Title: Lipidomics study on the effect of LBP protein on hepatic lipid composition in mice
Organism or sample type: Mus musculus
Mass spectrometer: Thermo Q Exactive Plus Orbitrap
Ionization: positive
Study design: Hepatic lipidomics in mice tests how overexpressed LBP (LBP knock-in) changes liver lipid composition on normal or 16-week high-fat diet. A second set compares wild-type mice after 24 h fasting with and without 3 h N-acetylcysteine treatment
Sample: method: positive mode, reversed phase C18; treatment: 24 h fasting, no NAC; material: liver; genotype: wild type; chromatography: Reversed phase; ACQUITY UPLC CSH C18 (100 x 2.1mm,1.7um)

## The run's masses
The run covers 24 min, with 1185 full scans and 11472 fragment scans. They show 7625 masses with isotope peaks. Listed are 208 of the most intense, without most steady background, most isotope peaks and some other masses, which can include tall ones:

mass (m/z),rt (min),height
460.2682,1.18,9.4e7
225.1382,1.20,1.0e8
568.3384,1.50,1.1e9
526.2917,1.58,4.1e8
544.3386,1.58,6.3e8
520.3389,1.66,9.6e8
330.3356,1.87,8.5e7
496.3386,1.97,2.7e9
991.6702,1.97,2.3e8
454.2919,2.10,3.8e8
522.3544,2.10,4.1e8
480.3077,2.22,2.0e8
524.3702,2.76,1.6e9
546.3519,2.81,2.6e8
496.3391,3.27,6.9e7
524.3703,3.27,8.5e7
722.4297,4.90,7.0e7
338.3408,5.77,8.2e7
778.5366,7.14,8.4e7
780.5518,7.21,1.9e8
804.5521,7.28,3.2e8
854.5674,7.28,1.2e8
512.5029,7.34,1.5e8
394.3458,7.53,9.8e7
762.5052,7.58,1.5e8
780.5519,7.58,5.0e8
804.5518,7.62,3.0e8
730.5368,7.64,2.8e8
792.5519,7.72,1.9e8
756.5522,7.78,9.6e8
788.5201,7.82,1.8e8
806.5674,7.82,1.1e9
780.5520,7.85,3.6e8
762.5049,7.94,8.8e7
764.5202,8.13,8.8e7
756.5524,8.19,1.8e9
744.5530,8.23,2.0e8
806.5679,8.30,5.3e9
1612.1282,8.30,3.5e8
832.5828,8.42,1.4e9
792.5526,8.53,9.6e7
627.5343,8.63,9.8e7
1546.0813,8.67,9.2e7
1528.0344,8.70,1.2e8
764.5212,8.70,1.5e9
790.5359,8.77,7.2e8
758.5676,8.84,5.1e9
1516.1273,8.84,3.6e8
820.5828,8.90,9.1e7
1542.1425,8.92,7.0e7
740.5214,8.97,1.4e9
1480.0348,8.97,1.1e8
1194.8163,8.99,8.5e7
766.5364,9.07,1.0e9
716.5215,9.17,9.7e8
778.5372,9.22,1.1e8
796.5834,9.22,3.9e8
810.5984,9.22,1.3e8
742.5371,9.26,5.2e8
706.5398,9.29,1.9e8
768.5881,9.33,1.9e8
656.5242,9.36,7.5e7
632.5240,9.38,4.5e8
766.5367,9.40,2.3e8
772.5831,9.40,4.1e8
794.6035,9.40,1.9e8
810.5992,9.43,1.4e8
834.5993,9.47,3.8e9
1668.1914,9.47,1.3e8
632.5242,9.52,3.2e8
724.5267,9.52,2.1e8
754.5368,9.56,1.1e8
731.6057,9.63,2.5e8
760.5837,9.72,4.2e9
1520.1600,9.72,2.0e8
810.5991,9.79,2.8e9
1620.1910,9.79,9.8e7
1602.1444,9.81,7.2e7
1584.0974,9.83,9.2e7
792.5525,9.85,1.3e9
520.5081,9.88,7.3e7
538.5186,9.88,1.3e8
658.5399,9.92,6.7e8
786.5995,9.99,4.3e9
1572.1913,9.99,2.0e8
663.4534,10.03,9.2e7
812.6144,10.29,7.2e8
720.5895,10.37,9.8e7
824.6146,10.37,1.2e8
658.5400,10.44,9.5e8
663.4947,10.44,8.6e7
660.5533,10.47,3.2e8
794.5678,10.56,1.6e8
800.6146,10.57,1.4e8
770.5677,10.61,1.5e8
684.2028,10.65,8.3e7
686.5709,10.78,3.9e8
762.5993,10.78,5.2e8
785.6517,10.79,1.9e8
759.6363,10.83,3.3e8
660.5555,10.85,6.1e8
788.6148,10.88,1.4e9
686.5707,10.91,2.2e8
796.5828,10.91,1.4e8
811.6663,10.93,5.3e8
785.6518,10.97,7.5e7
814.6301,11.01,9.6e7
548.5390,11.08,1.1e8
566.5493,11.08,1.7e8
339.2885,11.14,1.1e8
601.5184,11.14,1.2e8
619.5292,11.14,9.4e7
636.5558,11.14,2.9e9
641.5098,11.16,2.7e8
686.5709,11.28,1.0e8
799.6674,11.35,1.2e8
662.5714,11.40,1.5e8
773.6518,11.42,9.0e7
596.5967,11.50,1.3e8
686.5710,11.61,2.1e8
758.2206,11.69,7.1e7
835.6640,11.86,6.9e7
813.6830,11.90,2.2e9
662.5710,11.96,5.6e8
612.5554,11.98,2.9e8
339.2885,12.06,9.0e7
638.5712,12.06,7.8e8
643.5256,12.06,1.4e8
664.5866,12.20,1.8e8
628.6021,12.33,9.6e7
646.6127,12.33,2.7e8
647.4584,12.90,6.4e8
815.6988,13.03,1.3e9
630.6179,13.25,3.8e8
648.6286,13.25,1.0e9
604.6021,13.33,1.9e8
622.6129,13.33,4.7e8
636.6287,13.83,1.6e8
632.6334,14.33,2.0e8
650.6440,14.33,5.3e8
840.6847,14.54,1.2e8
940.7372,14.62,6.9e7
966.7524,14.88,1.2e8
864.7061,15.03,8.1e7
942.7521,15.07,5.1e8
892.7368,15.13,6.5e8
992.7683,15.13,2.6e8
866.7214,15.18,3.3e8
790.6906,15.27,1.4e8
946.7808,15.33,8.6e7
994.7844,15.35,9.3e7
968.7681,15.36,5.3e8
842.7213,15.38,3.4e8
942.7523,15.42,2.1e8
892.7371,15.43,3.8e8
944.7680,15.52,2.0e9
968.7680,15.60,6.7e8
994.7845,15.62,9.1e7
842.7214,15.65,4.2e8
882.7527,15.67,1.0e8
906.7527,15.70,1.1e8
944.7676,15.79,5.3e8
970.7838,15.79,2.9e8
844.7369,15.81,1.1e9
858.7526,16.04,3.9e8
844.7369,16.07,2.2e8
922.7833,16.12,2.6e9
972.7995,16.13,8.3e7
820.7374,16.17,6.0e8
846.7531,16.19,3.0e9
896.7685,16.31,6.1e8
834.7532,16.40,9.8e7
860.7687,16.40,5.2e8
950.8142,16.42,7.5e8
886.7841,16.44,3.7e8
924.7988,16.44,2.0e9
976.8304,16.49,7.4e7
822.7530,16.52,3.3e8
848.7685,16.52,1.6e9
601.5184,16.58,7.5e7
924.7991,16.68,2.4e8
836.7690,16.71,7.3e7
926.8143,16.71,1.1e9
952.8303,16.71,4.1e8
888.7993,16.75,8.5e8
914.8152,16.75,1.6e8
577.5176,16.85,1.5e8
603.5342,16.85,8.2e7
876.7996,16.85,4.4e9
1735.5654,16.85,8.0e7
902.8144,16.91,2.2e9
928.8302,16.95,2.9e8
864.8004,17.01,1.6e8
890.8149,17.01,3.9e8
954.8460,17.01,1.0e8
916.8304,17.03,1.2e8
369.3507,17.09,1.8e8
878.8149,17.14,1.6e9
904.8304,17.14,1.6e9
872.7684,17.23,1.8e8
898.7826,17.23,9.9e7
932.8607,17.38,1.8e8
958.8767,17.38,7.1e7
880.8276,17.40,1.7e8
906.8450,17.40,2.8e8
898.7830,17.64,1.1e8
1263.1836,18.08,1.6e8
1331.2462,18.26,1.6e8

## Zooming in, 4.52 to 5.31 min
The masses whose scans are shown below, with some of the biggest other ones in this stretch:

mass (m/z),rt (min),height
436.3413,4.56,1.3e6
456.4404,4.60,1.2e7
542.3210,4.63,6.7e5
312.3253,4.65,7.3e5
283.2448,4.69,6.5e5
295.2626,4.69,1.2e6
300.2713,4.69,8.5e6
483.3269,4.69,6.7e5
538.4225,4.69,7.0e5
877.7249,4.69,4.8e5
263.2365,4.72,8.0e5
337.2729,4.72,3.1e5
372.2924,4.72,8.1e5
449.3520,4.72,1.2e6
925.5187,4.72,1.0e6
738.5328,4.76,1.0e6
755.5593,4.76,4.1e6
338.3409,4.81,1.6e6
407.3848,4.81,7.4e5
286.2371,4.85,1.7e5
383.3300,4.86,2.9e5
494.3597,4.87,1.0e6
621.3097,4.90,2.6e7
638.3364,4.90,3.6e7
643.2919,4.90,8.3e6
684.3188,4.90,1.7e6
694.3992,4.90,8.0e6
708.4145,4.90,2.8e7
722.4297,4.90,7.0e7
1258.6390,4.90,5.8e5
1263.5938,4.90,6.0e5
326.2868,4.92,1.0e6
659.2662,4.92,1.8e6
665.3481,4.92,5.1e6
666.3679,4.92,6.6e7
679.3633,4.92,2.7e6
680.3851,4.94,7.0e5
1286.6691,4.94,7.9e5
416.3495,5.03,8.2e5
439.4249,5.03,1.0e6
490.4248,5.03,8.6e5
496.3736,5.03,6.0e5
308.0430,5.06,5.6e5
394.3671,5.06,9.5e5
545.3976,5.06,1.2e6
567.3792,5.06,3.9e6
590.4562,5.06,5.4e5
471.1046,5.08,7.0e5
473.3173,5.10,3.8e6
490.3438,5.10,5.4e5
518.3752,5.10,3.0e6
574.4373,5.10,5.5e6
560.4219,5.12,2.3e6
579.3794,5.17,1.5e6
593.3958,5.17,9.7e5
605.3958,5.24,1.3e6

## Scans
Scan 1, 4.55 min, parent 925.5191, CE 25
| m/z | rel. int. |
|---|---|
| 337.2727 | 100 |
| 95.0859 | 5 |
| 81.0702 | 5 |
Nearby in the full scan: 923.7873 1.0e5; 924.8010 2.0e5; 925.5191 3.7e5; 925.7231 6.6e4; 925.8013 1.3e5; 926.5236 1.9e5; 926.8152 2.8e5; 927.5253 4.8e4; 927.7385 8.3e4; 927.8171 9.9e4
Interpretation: The ion is C45H83O15P2+.

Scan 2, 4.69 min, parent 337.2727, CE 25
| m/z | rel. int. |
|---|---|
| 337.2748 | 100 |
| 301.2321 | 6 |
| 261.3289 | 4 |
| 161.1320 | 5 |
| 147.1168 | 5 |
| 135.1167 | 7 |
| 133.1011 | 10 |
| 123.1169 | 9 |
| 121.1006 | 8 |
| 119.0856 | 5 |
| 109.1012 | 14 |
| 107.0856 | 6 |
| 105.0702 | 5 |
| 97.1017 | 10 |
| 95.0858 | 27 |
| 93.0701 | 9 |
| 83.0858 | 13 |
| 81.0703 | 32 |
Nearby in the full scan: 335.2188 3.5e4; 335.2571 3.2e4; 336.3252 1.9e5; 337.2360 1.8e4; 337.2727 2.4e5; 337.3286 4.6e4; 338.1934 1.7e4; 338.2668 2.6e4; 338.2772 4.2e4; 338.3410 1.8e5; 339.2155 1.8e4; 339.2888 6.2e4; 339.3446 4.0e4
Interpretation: The ion is C21H37O3+.
Assigned peaks: m/z 81.0703 C6H9+; m/z 83.0858 C6H11+; m/z 93.0701 C7H9+; m/z 95.0858 C7H11+; m/z 97.1017 C7H13+; m/z 105.0702 C8H9+; m/z 107.0856 C8H11+; m/z 109.1012 C8H13+; m/z 119.0856 C9H11+; m/z 121.1006 C9H13+; m/z 123.1169 C9H15+; m/z 133.1011 C10H13+; m/z 135.1167 C10H15+; m/z 147.1168 C11H15+; m/z 161.1320 C12H17+; m/z 337.2748 precursor

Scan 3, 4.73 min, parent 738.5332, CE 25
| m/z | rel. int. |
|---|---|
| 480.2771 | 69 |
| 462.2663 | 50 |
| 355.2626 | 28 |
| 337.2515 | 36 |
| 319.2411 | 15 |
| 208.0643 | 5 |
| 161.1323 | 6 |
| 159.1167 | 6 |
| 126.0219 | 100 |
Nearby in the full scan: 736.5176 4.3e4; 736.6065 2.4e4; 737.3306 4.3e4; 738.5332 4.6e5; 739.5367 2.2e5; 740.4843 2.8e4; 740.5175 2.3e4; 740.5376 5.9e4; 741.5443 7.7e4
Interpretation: Low-mass fragments fit 161.1323 C12H17+, 159.1167 C12H15+.

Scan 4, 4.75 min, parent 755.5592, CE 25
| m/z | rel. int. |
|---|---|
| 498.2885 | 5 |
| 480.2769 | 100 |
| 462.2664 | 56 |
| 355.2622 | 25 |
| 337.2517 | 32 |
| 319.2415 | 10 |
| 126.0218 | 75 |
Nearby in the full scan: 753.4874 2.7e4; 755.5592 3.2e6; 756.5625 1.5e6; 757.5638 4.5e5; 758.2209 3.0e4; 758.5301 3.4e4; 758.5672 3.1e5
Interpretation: Tentative formulas, best first: C42H81N2O5P2+ 0.09.

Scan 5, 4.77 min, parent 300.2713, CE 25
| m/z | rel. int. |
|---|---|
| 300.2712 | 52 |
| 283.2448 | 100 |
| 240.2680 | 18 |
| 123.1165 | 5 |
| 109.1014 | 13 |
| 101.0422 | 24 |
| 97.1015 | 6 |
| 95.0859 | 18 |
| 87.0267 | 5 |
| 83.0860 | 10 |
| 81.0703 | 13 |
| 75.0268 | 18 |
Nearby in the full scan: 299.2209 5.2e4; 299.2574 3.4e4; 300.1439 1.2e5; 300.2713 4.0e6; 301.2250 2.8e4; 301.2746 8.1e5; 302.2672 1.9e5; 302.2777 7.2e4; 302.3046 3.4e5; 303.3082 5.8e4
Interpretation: C18H38NS+; most likely C18H37NS as [M+H]+. No structure assigned.
Assigned peaks: m/z 75.0268 C3H7S+; m/z 81.0703 C6H9+; m/z 83.0860 C6H11+; m/z 87.0267 C4H7S+; m/z 95.0859 C7H11+; m/z 97.1015 C7H13+; m/z 101.0422 C5H9S+; m/z 109.1014 C8H13+; m/z 123.1165 C9H15+; m/z 240.2680 C16H34N+ (C2H4S lost); m/z 283.2448 C18H35S+ (NH3 lost); m/z 300.2712 precursor

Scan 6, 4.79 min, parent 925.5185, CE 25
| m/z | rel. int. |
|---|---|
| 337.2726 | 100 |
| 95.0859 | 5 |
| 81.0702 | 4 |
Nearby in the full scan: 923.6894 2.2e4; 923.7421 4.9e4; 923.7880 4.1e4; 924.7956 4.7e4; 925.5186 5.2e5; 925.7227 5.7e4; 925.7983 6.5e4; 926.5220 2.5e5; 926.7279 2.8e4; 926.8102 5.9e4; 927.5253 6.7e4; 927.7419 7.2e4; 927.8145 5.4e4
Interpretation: The ion is C45H83O15P2+.

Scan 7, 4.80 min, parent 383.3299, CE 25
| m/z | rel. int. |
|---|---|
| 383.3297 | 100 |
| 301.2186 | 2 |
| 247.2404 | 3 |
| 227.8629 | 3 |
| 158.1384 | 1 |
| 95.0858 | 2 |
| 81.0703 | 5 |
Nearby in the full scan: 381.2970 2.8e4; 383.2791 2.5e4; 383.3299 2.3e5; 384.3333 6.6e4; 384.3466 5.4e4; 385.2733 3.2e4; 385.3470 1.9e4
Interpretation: The ion is C27H43O+. A better scan would help confirm this.

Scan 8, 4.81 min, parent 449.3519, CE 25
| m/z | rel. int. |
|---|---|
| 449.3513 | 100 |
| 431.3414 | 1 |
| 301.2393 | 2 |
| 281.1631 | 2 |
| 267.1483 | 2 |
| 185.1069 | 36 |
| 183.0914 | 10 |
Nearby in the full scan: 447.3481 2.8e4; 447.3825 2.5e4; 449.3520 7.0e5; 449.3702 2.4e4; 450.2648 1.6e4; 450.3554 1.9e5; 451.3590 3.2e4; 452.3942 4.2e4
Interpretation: Likely the lipid FA 18:1 amide of n-phenyl-1,4-benzenediamine (C30H44N2O, [M+H]+).
Assigned peaks: m/z 183.0914 C12H11N2+; m/z 185.1069 C12H13N2+; m/z 431.3414 C30H43N2+ (H2O lost); m/z 449.3513 precursor

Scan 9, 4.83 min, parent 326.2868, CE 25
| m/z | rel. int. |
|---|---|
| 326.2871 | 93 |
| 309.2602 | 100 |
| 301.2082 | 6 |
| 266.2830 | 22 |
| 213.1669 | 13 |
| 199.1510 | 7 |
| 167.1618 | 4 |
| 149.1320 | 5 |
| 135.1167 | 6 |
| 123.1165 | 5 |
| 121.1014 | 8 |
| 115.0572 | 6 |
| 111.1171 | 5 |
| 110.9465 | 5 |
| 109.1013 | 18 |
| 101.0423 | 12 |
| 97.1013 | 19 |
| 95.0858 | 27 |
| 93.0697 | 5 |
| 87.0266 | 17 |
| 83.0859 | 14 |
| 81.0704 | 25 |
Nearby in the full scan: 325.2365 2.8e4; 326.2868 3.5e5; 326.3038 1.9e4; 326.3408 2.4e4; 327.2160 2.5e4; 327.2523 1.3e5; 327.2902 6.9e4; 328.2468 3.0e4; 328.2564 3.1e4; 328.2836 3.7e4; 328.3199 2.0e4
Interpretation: Low-mass fragments fit 121.1014 C9H13+, 109.1013 C8H13+, 97.1013 C7H13+, 95.0858 C7H11+, 83.0859 C6H11+, 81.0704 C6H9+.

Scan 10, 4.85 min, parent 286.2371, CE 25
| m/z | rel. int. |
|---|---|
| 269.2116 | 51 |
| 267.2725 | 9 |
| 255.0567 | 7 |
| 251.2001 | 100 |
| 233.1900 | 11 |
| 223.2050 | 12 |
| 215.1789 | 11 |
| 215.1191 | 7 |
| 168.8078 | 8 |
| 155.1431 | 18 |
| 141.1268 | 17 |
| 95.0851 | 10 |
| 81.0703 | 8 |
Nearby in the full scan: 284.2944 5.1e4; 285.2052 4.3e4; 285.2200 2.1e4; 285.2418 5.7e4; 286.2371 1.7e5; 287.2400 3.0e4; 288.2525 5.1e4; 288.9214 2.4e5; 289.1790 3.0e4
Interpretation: C16H32NO3+; most likely C16H28O3 as [M+NH4]+. No structure assigned.
Assigned peaks: m/z 81.0703 C6H9+; m/z 95.0851 C7H11+; m/z 141.1268 C9H17O+; m/z 155.1431 C10H19O+; m/z 215.1789 C16H23+; m/z 233.1900 C16H25O+ (2 H2O + NH3 lost); m/z 251.2001 C16H27O2+ (H2O + NH3 lost); m/z 269.2116 C16H29O3+ (NH3 lost)

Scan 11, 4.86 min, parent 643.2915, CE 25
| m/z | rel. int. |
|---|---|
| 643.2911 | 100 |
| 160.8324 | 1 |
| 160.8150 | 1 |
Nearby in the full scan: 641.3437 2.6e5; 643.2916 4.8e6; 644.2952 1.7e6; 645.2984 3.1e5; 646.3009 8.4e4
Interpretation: The ion is C33H50NaO7P2+. This ion alone may not settle the call.

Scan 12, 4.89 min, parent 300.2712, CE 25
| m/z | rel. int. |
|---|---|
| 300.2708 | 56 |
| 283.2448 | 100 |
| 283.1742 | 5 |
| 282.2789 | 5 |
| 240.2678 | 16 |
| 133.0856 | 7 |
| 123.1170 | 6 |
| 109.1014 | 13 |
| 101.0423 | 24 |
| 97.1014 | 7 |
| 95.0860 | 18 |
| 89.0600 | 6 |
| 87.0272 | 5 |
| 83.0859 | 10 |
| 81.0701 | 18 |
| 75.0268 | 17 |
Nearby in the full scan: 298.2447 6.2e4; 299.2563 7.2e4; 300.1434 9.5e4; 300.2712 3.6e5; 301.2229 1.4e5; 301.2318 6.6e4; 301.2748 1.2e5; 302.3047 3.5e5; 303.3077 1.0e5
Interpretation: Losses from the precursor: NH3 to 283.2448. Low-mass fragments fit 97.1014 C7H13+, 95.0860 C7H11+, 89.0600 C4H9O2+, 83.0859 C6H11+, 81.0701 C6H9+. Tentative formulas, best first: C18H38NS+ 0.41.

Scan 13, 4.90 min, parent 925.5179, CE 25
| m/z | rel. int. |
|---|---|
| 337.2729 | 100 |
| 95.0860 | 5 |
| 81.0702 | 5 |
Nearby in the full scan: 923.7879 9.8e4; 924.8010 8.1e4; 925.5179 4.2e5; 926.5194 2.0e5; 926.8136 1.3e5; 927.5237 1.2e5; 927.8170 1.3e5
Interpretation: [M+H]+ of C45H82O15P2; probably DLCL 36:4, CCCCCC=CC=CCCCCCCCCC(=O)OCC(O)COP(=O)(O)OCC(O)COP(=O)(O)OCC(O)COC(=O)CCCCCCCCC=CC=CCCCCC or a near isomer. Likely class: Glycerophospholipids.
Assigned peaks: m/z 81.0702 C6H9+; m/z 95.0860 C7H11+; m/z 337.2729 C21H37O3+
Structure candidates for C45H82O15P2 [M+H]+, most likely first: 0.40 DLCL 36:4, CCCCCC=CC=CCCCCCCCCC(=O)OCC(O)COP(=O)(O)OCC(O)COP(=O)(O)OCC(O)COC(=O)CCCCCCCCC=CC=CCCCCC; 0.60 not listed

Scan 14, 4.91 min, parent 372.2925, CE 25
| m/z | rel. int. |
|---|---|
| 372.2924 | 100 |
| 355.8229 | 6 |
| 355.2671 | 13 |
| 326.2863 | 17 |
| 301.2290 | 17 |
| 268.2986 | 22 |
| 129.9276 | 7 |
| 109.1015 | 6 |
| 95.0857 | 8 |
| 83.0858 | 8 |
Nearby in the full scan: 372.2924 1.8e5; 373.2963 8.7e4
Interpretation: Ion formula probably C21H42NO2S+.

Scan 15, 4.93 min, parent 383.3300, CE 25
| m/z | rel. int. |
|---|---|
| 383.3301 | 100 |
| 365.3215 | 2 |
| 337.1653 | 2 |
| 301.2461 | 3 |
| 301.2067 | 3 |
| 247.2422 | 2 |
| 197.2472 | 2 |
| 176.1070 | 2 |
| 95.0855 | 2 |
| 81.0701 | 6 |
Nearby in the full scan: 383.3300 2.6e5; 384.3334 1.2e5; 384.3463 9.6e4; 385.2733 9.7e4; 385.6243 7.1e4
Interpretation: The ion is C27H43O+.
Assigned peaks: m/z 81.0701 C6H9+; m/z 95.0855 C7H11+; m/z 247.2422 C18H31+; m/z 365.3215 C27H41+ (H2O lost); m/z 383.3301 precursor
Structure candidates, most likely first: 0.17 3,5-cholestadien-7-one, CC(C)CCCC(C)C1CCC2C3C(=O)C=C4C=CCCC4(C)C3CCC12C as [M+H]+; 0.04 CC(C)CCCC(C)C1CCC2C3C(C=O)=C4C=CCCC4(C)C3CCC12C as [M+H]+; 0.03 7-Oxocholesterol, CC(C)CCCC(C)C1CCC2C3C(=O)C=C4CC(O)CCC4(C)C3CCC12C as [M+H-H2O]+; 0.76 not listed

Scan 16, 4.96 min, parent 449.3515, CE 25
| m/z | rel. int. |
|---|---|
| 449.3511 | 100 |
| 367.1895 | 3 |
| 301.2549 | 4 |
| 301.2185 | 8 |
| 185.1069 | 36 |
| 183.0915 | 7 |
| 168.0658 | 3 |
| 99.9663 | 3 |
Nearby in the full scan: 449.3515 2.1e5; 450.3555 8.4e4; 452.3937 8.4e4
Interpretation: Likely the lipid FA 18:1 amide of n-phenyl-1,4-benzenediamine (C30H44N2O, [M+H]+). A better scan would help confirm this.
Assigned peaks: m/z 183.0915 C12H11N2+; m/z 185.1069 C12H13N2+; m/z 449.3511 precursor

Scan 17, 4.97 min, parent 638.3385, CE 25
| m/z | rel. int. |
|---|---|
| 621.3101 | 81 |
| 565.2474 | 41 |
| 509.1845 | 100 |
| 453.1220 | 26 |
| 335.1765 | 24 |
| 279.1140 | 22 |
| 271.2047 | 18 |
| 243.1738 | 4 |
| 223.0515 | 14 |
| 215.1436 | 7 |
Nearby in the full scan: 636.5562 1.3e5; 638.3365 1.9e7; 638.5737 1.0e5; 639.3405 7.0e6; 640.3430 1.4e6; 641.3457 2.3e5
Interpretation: Comes out with scan 11, and together they fit one molecule, C33H50O7P2, as [M+Na]+ there and [M+NH4]+ here. The ion is then C33H54NO7P2+.
Assigned peaks: m/z 215.1436 C15H19O+; m/z 223.0515 C11H12O3P+; m/z 243.1738 C17H23O+; m/z 453.1220 C21H27O7P2+; m/z 509.1845 C25H35O7P2+; m/z 565.2474 C29H43O7P2+ (C4H11N lost); m/z 621.3101 C33H51O7P2+ (NH3 lost)
Structure candidates for C33H50O7P2 [M+NH4]+, most likely first: 0.39 CC(C)(C)c1ccc(OP2OCC3(CO2)COP(=O)(Oc2ccc(C(C)(C)C)cc2C(C)(C)C)OC3)c(C(C)(C)C)c1; 0.61 not listed

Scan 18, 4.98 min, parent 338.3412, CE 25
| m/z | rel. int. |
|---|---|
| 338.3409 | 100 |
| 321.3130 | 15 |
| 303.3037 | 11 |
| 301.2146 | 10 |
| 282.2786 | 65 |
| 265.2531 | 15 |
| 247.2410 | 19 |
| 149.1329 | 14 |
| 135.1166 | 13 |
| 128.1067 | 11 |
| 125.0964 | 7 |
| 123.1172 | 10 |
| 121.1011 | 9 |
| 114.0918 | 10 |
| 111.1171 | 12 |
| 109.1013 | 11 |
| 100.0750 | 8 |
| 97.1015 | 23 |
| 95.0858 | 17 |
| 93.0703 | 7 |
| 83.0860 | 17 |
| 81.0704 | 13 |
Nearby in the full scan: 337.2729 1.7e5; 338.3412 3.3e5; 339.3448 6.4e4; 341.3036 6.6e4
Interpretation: C22H44NO+; most likely C22H43NO as [M+H]+. No structure assigned.
Assigned peaks: m/z 81.0704 C6H9+; m/z 83.0860 C6H11+; m/z 93.0703 C7H9+; m/z 95.0858 C7H11+; m/z 97.1015 C7H13+; m/z 100.0750 C5H10NO+; m/z 109.1013 C8H13+; m/z 111.1171 C8H15+; m/z 114.0918 C6H12NO+; m/z 121.1011 C9H13+; m/z 123.1172 C9H15+; m/z 125.0964 C8H13O+; m/z 128.1067 C7H14NO+; m/z 135.1166 C10H15+; m/z 149.1329 C11H17+; m/z 265.2531 C18H33O+ (C4H11N lost); m/z 282.2786 C18H36NO+ (C4H8 lost); m/z 338.3409 precursor
Structure candidates for C22H43NO [M+H]+, most likely first: 0.12 N-tert-butyloctadec-9-enamide, CCCCCCCCC=CCCCCCCCC(=O)NC(C)(C)C; 0.88 not listed

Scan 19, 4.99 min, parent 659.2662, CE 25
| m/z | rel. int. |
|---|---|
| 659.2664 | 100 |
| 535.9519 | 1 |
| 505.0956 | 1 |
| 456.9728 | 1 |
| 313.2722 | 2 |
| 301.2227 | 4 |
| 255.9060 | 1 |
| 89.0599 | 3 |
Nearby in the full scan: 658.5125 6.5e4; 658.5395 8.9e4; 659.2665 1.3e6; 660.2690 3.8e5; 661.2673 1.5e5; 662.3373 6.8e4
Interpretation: Elutes with scan 11, and the two masses fit one molecule, C33H50O7P2, as [M+Na]+ there and [M+K]+ here. That would make the ion C33H50KO7P2+.
Assigned peaks: m/z 505.0956 C22H28KO7P2+; m/z 659.2664 precursor

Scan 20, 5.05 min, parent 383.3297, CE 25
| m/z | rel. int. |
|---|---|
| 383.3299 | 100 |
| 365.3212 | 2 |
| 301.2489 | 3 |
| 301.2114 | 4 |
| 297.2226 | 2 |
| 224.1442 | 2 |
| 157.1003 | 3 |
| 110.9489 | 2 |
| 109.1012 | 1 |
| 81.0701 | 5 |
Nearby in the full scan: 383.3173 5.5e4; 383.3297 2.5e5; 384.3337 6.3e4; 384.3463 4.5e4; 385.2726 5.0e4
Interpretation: Ion formula probably C27H43O+.

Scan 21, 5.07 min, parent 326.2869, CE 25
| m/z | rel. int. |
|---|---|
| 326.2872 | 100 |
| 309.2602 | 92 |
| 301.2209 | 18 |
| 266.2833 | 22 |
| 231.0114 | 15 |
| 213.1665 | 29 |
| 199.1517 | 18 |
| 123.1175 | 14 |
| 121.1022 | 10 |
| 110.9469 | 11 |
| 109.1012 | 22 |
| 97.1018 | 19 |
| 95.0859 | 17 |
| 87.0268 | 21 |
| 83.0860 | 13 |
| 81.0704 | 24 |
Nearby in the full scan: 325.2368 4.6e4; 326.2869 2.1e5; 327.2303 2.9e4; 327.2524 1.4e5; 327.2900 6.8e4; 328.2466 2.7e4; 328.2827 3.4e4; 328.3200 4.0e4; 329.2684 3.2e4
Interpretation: The ion is C20H40NS+. Possibly formed in the source.

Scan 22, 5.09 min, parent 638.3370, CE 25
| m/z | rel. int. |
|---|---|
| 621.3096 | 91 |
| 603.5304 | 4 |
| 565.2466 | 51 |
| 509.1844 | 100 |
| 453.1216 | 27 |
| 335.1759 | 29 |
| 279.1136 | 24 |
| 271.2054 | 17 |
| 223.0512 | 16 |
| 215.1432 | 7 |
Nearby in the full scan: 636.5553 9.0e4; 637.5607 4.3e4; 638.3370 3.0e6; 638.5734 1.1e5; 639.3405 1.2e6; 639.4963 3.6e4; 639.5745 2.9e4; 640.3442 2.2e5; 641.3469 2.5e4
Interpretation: Appears at about the same time as scan 19, and together they fit one molecule, C33H50O7P2, as [M+K]+ there and [M+NH4]+ here. The ion is then C33H54NO7P2+.
Assigned peaks: m/z 215.1432 C15H19O+; m/z 271.2054 C19H27O+; m/z 279.1136 C8H25O6P2+; m/z 335.1759 C12H33O6P2+; m/z 453.1216 C21H27O7P2+; m/z 509.1844 C25H35O7P2+; m/z 565.2466 C29H43O7P2+ (C4H11N lost); m/z 621.3096 C33H51O7P2+ (NH3 lost)
Structure candidates for C33H50O7P2 [M+NH4]+, most likely first: 0.39 CC(C)(C)c1ccc(OP2OCC3(CO2)COP(=O)(Oc2ccc(C(C)(C)C)cc2C(C)(C)C)OC3)c(C(C)(C)C)c1; 0.61 not listed

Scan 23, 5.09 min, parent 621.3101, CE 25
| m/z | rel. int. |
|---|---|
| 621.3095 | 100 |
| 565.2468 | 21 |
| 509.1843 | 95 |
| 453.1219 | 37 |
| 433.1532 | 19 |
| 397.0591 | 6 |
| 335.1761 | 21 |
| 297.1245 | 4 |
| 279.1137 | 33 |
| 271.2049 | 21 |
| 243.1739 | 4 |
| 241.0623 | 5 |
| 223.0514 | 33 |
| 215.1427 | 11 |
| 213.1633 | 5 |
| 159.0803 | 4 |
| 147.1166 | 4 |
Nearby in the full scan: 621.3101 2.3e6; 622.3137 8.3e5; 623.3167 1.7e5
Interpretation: Appears at about the same time as scan 19, and together they fit one molecule, C33H50O7P2, as [M+K]+ there and [M+H]+ here. That would make the ion C33H51O7P2+.
Assigned peaks: m/z 147.1166 C11H15+; m/z 159.0803 C11H11O+; m/z 213.1633 C16H21+; m/z 215.1427 C15H19O+; m/z 223.0514 C11H12O3P+; m/z 241.0623 C11H14O4P+; m/z 243.1739 C17H23O+; m/z 297.1245 C15H22O4P+; m/z 335.1761 C12H33O6P2+; m/z 397.0591 C17H19O7P2+; m/z 433.1532 C19H31O7P2+; m/z 453.1219 C21H27O7P2+; m/z 509.1843 C25H35O7P2+; m/z 565.2468 C29H43O7P2+ (C4H8 lost); m/z 621.3095 precursor

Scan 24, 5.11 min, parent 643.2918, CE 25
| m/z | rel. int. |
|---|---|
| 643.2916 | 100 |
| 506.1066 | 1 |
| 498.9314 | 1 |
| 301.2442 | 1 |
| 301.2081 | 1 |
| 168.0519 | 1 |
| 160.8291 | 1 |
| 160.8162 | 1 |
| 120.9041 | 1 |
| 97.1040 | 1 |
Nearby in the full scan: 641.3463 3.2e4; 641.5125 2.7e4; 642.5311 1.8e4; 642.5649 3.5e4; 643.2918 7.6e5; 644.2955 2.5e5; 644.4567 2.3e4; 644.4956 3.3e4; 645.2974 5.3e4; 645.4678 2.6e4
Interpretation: Appears at about the same time as scan 19, and together they fit one molecule, C33H50O7P2, as [M+K]+ there and [M+Na]+ here. That would make the ion C33H50NaO7P2+.

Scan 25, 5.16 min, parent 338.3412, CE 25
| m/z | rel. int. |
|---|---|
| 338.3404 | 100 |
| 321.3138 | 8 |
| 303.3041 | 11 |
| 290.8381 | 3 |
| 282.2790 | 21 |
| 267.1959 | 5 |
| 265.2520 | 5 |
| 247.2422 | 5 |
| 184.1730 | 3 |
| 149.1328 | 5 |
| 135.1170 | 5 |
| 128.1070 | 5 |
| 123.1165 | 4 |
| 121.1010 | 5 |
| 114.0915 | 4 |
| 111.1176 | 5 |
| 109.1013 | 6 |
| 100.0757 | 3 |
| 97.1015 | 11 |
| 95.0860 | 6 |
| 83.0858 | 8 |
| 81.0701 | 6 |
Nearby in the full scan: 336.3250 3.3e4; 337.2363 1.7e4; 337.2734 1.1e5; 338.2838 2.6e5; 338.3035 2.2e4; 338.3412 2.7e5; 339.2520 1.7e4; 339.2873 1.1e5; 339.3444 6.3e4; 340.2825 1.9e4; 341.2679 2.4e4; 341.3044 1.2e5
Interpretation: Tentatively the lipid FA 22:1 amide (C22H43NO, [M+H]+). The spectrum may be mixed.
Assigned peaks: m/z 81.0701 C6H9+; m/z 83.0858 C6H11+; m/z 95.0860 C7H11+; m/z 97.1015 C7H13+; m/z 100.0757 C5H10NO+; m/z 109.1013 C8H13+; m/z 111.1176 C8H15+; m/z 114.0915 C6H12NO+; m/z 121.1010 C9H13+; m/z 123.1165 C9H15+; m/z 128.1070 C7H14NO+; m/z 135.1170 C10H15+; m/z 149.1328 C11H17+; m/z 265.2520 C18H33O+ (C4H11N lost); m/z 282.2790 C18H36NO+ (C4H8 lost); m/z 303.3041 C22H39+ (H2O + NH3 lost); m/z 338.3404 precursor

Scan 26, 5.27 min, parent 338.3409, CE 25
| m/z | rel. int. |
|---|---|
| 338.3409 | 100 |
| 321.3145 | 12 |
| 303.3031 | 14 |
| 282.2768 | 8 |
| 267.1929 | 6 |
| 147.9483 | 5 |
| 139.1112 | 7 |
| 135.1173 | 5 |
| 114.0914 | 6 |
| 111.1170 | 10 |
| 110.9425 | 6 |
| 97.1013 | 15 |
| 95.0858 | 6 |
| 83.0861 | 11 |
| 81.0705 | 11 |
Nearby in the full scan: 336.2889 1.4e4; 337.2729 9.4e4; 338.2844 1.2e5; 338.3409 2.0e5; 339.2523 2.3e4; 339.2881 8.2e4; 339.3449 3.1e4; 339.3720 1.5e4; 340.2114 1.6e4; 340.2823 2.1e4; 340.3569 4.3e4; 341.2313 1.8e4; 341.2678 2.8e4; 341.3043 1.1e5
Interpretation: Lipid FA 22:1 amide (C22H43NO, [M+H]+); chains and positions are not fixed.
Assigned peaks: m/z 81.0705 C6H9+; m/z 83.0861 C6H11+; m/z 95.0858 C7H11+; m/z 97.1013 C7H13+; m/z 111.1170 C8H15+; m/z 114.0914 C6H12NO+; m/z 135.1173 C10H15+; m/z 139.1112 C9H15O+; m/z 321.3145 C22H41O+ (NH3 lost); m/z 338.3409 precursor

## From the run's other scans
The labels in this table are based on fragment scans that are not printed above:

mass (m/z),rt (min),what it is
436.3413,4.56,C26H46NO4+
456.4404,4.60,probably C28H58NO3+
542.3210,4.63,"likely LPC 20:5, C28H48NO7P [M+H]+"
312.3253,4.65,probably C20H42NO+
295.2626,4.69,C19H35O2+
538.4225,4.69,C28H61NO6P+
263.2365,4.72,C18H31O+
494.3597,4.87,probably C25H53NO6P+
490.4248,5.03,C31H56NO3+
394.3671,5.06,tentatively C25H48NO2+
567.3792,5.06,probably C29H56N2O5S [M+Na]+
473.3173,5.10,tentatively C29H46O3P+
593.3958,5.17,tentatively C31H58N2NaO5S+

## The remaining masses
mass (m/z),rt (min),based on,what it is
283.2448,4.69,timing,probably [M+H-NH3]+ of the molecule that gives 300.2713 (C18H37NS)
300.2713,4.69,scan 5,probably C18H37NS [M+H]+
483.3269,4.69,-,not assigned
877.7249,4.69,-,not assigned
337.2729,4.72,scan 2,C21H37O3+
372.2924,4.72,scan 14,tentatively C21H42NO2S+
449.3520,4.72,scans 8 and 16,"likely FA 18:1 amide of n-phenyl-1,4-benzenediamine, C30H44N2O [M+H]+"
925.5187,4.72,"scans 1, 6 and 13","likely DLCL 36:4 or an isomer, C45H82O15P2 [M+H]+"
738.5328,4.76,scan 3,not assigned
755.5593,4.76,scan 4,not assigned
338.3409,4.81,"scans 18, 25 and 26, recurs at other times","FA 22:1 amide, C22H43NO [M+H]+, usually a lab contaminant (perhaps background, or a peak's tail)"
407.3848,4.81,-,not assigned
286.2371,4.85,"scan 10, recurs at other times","probably C16H28O3 [M+NH4]+ (perhaps background, or a peak's tail)"
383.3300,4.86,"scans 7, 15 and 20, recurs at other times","probably C27H43O+ (perhaps background, or a peak's tail)"
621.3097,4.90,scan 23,probably C33H50O7P2 [M+H]+
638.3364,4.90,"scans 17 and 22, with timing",probably [M+NH4]+ of the molecule that gives 621.3097 (C33H50O7P2)
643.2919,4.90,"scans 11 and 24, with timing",probably [M+Na]+ of the molecule that gives 621.3097 (C33H50O7P2)
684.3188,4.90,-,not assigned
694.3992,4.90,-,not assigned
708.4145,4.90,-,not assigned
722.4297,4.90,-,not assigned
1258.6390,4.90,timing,probably [2M+NH4]+ of the molecule that gives 621.3097 (C33H50O7P2)
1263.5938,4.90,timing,probably [2M+Na]+ of the molecule that gives 621.3097 (C33H50O7P2)
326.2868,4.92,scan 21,probably C20H40NS+
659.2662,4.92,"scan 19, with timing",probably [M+K]+ of the molecule that gives 621.3097 (C33H50O7P2)
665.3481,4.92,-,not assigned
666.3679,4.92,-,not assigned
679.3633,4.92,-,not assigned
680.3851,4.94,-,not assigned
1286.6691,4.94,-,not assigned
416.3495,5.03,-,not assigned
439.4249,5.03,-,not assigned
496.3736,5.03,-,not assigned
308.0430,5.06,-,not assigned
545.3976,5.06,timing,probably [M+H]+ of the molecule that gives 567.3792 (C29H56N2O5S)
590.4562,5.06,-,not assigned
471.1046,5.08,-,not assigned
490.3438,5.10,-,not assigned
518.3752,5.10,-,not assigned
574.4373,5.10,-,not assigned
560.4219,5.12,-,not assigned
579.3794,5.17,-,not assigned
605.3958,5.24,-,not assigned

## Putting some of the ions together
- At 4.69 min, 2 masses probably come from one molecule, C18H37NS: 300.2713 [M+H]+ and 283.2448 [M+H-NH3]+.
- At 4.90 min, 6 masses probably come from one molecule, C33H50O7P2: 621.3097 [M+H]+, 643.2919 [M+Na]+, 638.3364 [M+NH4]+, 659.2662 [M+K]+, 1263.5938 [2M+Na]+ and 1258.6390 [2M+NH4]+.
- At 5.06 min, 2 masses probably come from one molecule, C29H56N2O5S: 567.3792 [M+Na]+ and 545.3976 [M+H]+.